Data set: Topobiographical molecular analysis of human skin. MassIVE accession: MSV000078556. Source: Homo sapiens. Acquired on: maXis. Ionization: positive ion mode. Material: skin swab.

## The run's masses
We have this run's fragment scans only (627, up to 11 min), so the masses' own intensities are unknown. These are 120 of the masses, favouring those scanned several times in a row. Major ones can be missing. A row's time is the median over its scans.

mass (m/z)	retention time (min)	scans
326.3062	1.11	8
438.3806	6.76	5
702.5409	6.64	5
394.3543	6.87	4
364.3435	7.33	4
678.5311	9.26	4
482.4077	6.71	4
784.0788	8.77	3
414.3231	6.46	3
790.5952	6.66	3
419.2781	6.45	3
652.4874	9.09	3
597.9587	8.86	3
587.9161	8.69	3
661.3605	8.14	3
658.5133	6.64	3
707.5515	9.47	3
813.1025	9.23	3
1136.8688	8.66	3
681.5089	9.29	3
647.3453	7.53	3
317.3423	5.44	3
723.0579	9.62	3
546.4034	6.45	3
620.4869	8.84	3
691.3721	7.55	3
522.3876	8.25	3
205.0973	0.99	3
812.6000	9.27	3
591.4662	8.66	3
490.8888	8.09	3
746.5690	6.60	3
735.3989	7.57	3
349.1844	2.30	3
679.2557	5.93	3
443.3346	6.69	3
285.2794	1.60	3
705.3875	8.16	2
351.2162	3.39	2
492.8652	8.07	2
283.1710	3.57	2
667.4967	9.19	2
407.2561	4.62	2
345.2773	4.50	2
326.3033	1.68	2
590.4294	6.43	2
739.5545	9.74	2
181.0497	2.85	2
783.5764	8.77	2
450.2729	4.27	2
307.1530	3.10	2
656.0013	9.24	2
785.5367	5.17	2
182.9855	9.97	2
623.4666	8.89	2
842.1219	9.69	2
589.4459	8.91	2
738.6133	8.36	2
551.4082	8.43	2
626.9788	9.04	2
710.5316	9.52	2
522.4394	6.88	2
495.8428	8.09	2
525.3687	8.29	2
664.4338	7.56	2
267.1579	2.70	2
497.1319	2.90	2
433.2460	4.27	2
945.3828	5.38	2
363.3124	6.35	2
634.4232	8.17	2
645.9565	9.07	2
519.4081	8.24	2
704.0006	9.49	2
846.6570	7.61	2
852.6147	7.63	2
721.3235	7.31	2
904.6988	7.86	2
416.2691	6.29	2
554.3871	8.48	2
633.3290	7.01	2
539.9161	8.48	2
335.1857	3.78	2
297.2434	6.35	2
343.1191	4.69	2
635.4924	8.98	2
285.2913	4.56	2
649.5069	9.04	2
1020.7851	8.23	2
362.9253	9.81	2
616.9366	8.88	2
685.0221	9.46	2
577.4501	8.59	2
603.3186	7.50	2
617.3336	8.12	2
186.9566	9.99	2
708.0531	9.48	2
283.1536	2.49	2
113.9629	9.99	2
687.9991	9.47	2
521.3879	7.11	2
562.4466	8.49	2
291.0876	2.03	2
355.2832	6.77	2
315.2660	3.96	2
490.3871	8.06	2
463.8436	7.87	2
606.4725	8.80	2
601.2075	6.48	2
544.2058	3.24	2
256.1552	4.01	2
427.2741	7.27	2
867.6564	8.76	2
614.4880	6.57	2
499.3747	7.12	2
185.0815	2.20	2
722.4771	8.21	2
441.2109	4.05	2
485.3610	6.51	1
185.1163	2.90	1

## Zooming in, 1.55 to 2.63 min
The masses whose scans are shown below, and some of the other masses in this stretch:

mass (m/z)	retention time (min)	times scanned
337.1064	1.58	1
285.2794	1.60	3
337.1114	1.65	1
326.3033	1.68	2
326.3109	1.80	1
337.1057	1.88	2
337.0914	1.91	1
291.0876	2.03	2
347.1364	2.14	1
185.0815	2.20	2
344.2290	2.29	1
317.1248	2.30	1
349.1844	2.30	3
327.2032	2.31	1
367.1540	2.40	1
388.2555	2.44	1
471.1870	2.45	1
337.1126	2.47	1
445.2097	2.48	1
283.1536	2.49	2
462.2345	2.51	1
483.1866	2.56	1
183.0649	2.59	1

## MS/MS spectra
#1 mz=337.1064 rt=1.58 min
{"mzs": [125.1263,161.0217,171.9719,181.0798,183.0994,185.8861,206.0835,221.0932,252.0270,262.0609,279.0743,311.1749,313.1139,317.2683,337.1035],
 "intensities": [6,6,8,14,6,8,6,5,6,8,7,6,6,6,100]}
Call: Best ion formula, uncertain: C18H18NaO5+. Another ion of the same compound would help confirm this.

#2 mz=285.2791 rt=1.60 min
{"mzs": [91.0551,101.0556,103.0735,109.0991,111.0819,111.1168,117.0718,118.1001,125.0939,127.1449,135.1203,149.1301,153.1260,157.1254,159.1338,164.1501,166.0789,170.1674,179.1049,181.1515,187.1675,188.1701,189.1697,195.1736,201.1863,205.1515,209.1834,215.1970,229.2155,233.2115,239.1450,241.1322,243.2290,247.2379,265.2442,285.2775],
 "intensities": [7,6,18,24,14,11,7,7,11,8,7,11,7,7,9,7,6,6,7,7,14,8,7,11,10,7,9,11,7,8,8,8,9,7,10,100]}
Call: Best ion formula, uncertain: C18H37O2+. A better scan would help confirm this.

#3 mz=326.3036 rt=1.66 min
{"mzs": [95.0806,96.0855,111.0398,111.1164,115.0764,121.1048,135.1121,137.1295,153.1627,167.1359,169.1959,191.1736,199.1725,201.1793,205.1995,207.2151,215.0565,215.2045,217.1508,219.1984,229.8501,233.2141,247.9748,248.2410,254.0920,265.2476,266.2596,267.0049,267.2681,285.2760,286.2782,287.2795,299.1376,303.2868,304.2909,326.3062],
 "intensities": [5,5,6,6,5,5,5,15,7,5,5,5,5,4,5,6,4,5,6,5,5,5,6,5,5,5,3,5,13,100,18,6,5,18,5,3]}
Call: Best ion formula, uncertain: C20H40NO2+. A better scan would help confirm this.
Assigned peaks: 111.1164: C8H15+ | 115.0764: C6H11O2+ | 153.1627: C11H21+ | 169.1959: C12H25+ | 267.2681: C18H35O+ (C2H5NO lost) | 285.2760: C18H37O2+ (C2H3N lost) | 326.3062: C20H40NO2+ (precursor)

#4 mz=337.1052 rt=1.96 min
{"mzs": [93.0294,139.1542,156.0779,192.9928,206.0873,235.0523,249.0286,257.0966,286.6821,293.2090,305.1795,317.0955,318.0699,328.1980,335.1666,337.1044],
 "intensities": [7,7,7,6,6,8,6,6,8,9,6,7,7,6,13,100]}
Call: Best ion formula, uncertain: C18H18NaO5+. Another ion of the same compound would help confirm this.

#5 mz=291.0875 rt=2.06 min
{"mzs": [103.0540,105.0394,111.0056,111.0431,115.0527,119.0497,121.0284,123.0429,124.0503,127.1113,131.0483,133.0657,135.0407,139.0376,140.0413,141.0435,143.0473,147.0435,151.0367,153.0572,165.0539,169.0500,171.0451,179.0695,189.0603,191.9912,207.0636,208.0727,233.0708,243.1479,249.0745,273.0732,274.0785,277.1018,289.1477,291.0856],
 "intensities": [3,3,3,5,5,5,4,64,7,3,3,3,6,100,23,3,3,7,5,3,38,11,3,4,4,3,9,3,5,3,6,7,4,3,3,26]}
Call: Likely epicatechin, Oc1cc(O)c2c(c1)OC(c1ccc(O)c(O)c1)C(O)C2 (C15H14O6, [M+H]+). Class: Flavonoids.
Assigned peaks: 111.0431: C6H7O2+ (*c1ccc(O)c(O)c1) | 115.0527: C9H7+ | 119.0497: C8H7O+ | 121.0284: C7H5O2+ | 123.0429: C7H7O2+ | 139.0376: C7H7O3+ | 147.0435: C9H7O2+ | 151.0367: C8H7O3+ | 165.0539: C9H9O3+ | 169.0500: C8H9O4+ | 179.0695: C10H11O3+ | 207.0636: C11H11O4+ (C4H4O2 lost) | 249.0745: C13H13O5+ (C2H2O lost) | 273.0732: C15H13O5+ (H2O lost) | 291.0856: C15H15O6+ (precursor)
Ranked candidates for C15H14O6 [M+H]+: epicatechin, Oc1cc(O)c2c(c1)OC(c1ccc(O)c(O)c1)C(O)C2: 0.80 | none of these: 0.20

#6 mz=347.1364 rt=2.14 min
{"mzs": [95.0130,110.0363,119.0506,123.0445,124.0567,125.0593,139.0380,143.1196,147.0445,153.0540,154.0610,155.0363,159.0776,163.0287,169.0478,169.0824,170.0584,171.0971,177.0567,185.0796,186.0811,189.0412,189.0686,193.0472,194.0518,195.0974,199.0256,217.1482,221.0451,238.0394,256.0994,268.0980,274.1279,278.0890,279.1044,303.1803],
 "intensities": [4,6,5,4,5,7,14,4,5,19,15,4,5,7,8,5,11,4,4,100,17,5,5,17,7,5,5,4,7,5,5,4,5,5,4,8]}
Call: Ion C15H23O9+, likely [M+H]+ of C15H22O9; structure open.
Assigned peaks: 95.0130: C5H3O2+ | 123.0445: C7H7O2+ | 125.0593: C7H9O2+ | 139.0380: C7H7O3+ | 147.0445: C9H7O2+ | 153.0540: C8H9O3+ | 169.0478: C8H9O4+ | 185.0796: C9H13O4+ | 279.1044: C11H19O8+ (C4H4O lost)

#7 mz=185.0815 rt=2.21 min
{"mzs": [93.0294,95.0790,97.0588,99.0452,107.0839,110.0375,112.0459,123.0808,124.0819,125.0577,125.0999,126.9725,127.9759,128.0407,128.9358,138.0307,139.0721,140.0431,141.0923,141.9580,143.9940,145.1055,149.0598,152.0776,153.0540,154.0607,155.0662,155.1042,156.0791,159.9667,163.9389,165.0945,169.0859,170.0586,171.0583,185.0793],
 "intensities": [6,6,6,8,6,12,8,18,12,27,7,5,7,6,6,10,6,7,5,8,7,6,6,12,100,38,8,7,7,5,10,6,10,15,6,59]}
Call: Ion C9H13O4+, likely [M+H]+ of C9H12O4; structure open.
Assigned peaks: 99.0452: C5H7O2+ (C4H6O2 lost) | 107.0839: C8H11+ (CH2O4 lost) | 123.0808: C8H11O+ (CH2O3 lost) | 125.0577: C7H9O2+ (C2H4O2 lost) | 149.0598: C9H9O2+ (2 H2O lost) | 153.0540: C8H9O3+ (CH4O lost) | 185.0793: C9H13O4+ (precursor)
Ranked candidates for C9H12O4 [M+H]+: 3,4,5-Trimethoxyphenol, COc1cc(O)cc(OC)c1OC: 0.36 | 2,3,5-trimethoxyphenol, COc1cc(O)c(OC)c(OC)c1: 0.05 | 2,4,6-Trimethoxyphenol, COc1cc(OC)c(O)c(OC)c1: 0.03 | none of these: 0.56

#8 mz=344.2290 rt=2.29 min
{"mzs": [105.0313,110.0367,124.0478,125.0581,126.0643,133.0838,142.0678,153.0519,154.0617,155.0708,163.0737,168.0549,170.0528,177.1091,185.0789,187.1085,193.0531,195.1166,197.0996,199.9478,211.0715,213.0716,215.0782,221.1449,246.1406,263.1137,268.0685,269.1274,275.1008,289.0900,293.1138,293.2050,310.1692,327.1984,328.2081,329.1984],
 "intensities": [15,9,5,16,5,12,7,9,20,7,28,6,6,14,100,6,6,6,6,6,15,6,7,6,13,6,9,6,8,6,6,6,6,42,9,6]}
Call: Likely heptaethylene glycol, OCCOCCOCCOCCOCCOCCOCCO (C14H30O8, [M+NH4]+). A better scan would help confirm this.
Assigned peaks: 105.0313: C7H5O+ | 125.0581: C7H9O2+ | 133.0838: C6H13O3+ (*CCOCCOCCO) | 153.0519: C8H9O3+ | 155.0708: C8H11O3+ | 163.0737: C10H11O2+ | 177.1091: C8H17O4+ (*CCOCCOCCOCCO) | 185.0789: C9H13O4+ | 187.1085: C13H15O+ | 197.0996: C7H17O6+ | 327.1984: C14H31O8+ (NH3 lost)
Ranked candidates for C14H30O8 [M+NH4]+: heptaethylene glycol, OCCOCCOCCOCCOCCOCCOCCO: 0.77 | none of these: 0.23

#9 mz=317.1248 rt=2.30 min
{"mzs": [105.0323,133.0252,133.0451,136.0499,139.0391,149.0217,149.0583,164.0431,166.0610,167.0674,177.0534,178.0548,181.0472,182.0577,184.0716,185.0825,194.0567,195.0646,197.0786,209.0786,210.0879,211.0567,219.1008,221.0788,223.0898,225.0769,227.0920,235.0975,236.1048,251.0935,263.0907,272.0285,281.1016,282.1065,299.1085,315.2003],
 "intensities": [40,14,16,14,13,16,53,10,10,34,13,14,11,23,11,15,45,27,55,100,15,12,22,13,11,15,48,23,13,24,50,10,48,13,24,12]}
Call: Ion C14H21O8+, likely [M+H]+ of C14H20O8; structure open.
Assigned peaks: 105.0323: C7H5O+ | 139.0391: C7H7O3+ | 149.0217: C8H5O3+ | 149.0583: C9H9O2+ | 167.0674: C9H11O3+ | 181.0472: C9H9O4+ | 195.0646: C10H11O4+ | 197.0786: C10H13O4+ | 209.0786: C11H13O4+ | 211.0567: C10H11O5+ | 219.1008: C13H15O3+ | 221.0788: C12H13O4+ | 225.0769: C11H13O5+ (C3H8O3 lost) | 227.0920: C11H15O5+ (C3H6O3 lost) | 235.0975: C13H15O4+ | 263.0907: C14H15O5+ (3 H2O lost) | 281.1016: C14H17O6+ (2 H2O lost) | 299.1085: C14H19O7+ (H2O lost)

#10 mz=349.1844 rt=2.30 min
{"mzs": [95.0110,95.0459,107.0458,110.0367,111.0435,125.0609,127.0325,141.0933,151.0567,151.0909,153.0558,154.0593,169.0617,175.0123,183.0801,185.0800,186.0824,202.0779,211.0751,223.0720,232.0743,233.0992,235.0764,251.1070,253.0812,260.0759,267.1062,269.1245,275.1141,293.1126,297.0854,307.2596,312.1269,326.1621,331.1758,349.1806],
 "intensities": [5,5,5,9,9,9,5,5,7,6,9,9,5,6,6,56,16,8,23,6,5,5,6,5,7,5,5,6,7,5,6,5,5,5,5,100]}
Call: Elutes with scan 8, and the two masses fit one molecule, C14H30O8, as [M+NH4]+ there and [M+Na]+ here. Likely heptaethylene glycol, OCCOCCOCCOCCOCCOCCOCCO (C14H30O8, [M+Na]+). Another ion of the same compound would help confirm this.
Assigned peaks: 95.0459: C4H8NaO+ | 111.0435: C6H7O2+ | 125.0609: C7H9O2+ | 185.0800: C9H13O4+ | 233.0992: C8H18NaO6+ | 235.0764: C7H16NaO7+ | 269.1245: C10H21O8+ (C4H9Na lost) | 349.1806: C14H30NaO8+ (precursor)

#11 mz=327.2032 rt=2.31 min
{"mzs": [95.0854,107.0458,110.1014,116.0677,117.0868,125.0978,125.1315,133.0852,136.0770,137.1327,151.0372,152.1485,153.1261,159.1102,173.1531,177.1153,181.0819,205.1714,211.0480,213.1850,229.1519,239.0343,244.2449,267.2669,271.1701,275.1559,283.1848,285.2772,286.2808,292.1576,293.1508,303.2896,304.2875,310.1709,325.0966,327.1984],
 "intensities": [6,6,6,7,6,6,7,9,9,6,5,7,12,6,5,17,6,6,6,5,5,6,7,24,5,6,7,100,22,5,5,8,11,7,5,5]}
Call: Appears at about the same time as scan 8, and the two masses fit one molecule, C14H30O8, as [M+NH4]+ there and [M+H]+ here. So this ion is probably C14H31O8+.

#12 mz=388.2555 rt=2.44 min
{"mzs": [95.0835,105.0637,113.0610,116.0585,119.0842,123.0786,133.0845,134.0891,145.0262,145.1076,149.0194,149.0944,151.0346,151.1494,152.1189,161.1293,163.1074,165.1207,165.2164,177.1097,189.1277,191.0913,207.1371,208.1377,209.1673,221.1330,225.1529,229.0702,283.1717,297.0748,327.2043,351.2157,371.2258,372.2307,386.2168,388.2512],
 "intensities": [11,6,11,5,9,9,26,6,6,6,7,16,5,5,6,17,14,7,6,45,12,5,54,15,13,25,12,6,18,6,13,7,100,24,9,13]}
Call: Likely Octaethylene glycol, OCCOCCOCCOCCOCCOCCOCCOCCO (C16H34O9, [M+NH4]+). Class: Organooxygen compounds.
Assigned peaks: 95.0835: C7H11+ | 119.0842: C9H11+ | 123.0786: C8H11O+ | 133.0845: C6H13O3+ (*CCOCCOCCO) | 145.0262: C9H5O2+ | 149.0944: C10H13O+ | 177.1097: C8H17O4+ (*CCOCCOCCOCCO) | 189.1277: C13H17O+ | 191.0913: C8H15O5+ | 207.1371: C13H19O2+ | 283.1717: C12H27O7+ (*OCCOCCOCCOCCOCCOCCO) | 371.2258: C16H35O9+ (NH3 lost) | 388.2512: C16H38NO9+ (precursor)
Ranked candidates for C16H34O9 [M+NH4]+: Octaethylene glycol, OCCOCCOCCOCCOCCOCCOCCOCCO: 0.79 | none of these: 0.21

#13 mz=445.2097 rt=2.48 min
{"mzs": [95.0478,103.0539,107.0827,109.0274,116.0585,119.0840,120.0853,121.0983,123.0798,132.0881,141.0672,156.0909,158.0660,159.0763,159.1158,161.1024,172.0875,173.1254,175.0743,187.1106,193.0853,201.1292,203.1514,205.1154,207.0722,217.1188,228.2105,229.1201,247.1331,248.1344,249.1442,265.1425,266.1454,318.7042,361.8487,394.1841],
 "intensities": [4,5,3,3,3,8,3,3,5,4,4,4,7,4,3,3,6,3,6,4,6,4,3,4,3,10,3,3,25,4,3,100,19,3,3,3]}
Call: Tentatively dihydrophaseic acid 4-O-glucoside, CC(C=CC1(O)C2(C)COC1(C)CC(OC1OC(CO)C(O)C(O)C1O)C2)=CC(=O)O or a related isomer (C21H32O10, [M+H]+). Class: Prenol lipids.
Assigned peaks: 95.0478: C6H7O+ | 103.0539: C8H7+ | 119.0840: C9H11+ | 123.0798: C8H11O+ | 175.0743: C11H11O2+ | 193.0853: C11H13O3+ | 217.1188: C14H17O2+ | 247.1331: C15H19O3+ | 265.1425: C15H21O4+

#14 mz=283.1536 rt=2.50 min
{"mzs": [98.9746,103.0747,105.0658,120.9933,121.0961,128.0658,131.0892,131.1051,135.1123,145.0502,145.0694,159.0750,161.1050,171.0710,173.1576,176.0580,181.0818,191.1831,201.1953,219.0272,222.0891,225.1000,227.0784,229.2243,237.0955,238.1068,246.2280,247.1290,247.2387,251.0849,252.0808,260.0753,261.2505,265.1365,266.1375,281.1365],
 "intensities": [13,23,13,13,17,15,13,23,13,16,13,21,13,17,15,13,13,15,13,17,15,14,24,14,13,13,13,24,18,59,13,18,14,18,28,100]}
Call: Best ion formula, uncertain: C15H23O5+. A better scan would help confirm this.

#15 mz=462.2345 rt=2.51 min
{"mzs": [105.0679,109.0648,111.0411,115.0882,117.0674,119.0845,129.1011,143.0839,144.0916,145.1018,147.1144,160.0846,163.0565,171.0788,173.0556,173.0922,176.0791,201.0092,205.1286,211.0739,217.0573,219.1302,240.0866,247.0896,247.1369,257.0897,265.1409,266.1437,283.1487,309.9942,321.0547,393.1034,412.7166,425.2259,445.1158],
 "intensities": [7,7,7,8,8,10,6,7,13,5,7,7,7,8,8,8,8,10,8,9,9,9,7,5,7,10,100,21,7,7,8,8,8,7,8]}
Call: Elutes with scan 13, and together they fit one molecule, C21H32O10, as [M+H]+ there and [M+NH4]+ here. So this ion is probably C21H36NO10+.
Assigned peaks: 105.0679: C8H9+ | 109.0648: C7H9O+ | 117.0674: C9H9+ | 119.0845: C9H11+ | 143.0839: C11H11+ | 145.1018: C11H13+ | 147.1144: C11H15+ | 171.0788: C12H11O+ | 211.0739: C14H11O2+ | 240.0866: C11H14NO5+ | 265.1409: C15H21O4+

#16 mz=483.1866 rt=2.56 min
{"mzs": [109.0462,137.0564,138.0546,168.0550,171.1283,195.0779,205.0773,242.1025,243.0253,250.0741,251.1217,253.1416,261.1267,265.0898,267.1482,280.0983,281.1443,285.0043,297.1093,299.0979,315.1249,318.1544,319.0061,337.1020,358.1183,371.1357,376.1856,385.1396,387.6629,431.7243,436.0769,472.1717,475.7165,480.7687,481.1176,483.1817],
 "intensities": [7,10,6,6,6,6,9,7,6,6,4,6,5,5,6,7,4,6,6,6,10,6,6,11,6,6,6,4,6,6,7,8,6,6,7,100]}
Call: Tentatively CC(CCc1ccc(O)cc1)OC1OC(COC2OCC(O)(CO)C2O)C(O)C(O)C1O or a related isomer (C21H32O11, [M+Na]+). Another ion of the same compound would help confirm this.
Assigned peaks: 137.0564: C6H10NaO2+ | 251.1217: C12H20NaO4+ | 297.1093: C18H17O4+ | 299.0979: C10H19O10+ | 315.1249: C11H23O10+ | 371.1357: C17H23O9+ | 483.1817: C21H32NaO11+ (precursor)

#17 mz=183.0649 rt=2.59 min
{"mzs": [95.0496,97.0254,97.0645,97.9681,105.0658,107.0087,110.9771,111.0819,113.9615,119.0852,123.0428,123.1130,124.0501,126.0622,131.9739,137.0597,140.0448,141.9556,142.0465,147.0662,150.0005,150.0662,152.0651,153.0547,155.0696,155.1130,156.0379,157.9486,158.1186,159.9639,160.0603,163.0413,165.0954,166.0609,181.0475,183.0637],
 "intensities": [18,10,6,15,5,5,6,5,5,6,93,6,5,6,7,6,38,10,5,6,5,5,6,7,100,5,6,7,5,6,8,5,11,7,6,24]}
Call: Likely Syringaldehyde, COc1cc(C=O)cc(OC)c1O (C9H10O4, [M+H]+). Class: Phenols.
Assigned peaks: 95.0496: C6H7O+ (C3H4O3 lost) | 97.0645: C6H9O+ (C3H2O3 lost) | 123.0428: C7H7O2+ (C2H4O2 lost) | 137.0597: C8H9O2+ (CH2O2 lost) | 153.0547: C8H9O3+ (CH2O lost) | 155.0696: C8H11O3+ (CO lost) | 183.0637: C9H11O4+ (precursor)
Ranked candidates for C9H10O4 [M+H]+: Syringaldehyde, COc1cc(C=O)cc(OC)c1O: 0.77 | none of these: 0.23

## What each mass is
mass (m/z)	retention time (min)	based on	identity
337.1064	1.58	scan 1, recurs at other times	tentatively C18H18NaO5+ (perhaps background, or a peak's tail)
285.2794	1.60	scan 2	tentatively C18H37O2+
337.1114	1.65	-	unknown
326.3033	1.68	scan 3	tentatively C20H40NO2+
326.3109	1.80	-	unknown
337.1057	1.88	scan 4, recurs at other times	tentatively C18H18NaO5+ (perhaps background, or a peak's tail)
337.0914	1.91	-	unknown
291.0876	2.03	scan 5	likely epicatechin, C15H14O6 [M+H]+
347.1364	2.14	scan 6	probably C15H22O9 [M+H]+
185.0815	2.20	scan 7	probably C9H12O4 [M+H]+
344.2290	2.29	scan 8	likely heptaethylene glycol, C14H30O8 [M+NH4]+, usually a lab contaminant
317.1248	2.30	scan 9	probably C14H20O8 [M+H]+
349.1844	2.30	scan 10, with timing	probably [M+Na]+ of the molecule that gives 344.2290 (likely heptaethylene glycol), usually a lab contaminant
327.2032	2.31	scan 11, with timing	probably [M+H]+ of the molecule that gives 344.2290 (likely heptaethylene glycol), usually a lab contaminant
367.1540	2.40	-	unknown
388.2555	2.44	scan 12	likely Octaethylene glycol, C16H34O9 [M+NH4]+, usually a lab contaminant
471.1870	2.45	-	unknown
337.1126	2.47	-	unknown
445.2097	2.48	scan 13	tentatively dihydrophaseic acid 4-O-glucoside or an isomer, C21H32O10 [M+H]+
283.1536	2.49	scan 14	tentatively C15H23O5+
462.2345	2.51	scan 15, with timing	probably [M+NH4]+ of the molecule that gives 445.2097 (tentatively dihydrophaseic acid 4-O-glucoside or an isomer)
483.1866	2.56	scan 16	tentatively CC(CCc1ccc(O)cc1)OC1OC(COC2OCC(O)(CO)C2O)C(O)C(O)C1O or an isomer, C21H32O11 [M+Na]+
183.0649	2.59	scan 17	likely Syringaldehyde, C9H10O4 [M+H]+

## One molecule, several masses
- At 2.29 min, 3 masses probably come from one molecule, likely heptaethylene glycol (C14H30O8), usually a lab contaminant: 344.2290 [M+NH4]+, 327.2032 [M+H]+ and 349.1844 [M+Na]+.
- At 2.48 min, 2 masses probably come from one molecule, tentatively dihydrophaseic acid 4-O-glucoside or an isomer (C21H32O10): 445.2097 [M+H]+ and 462.2345 [M+NH4]+.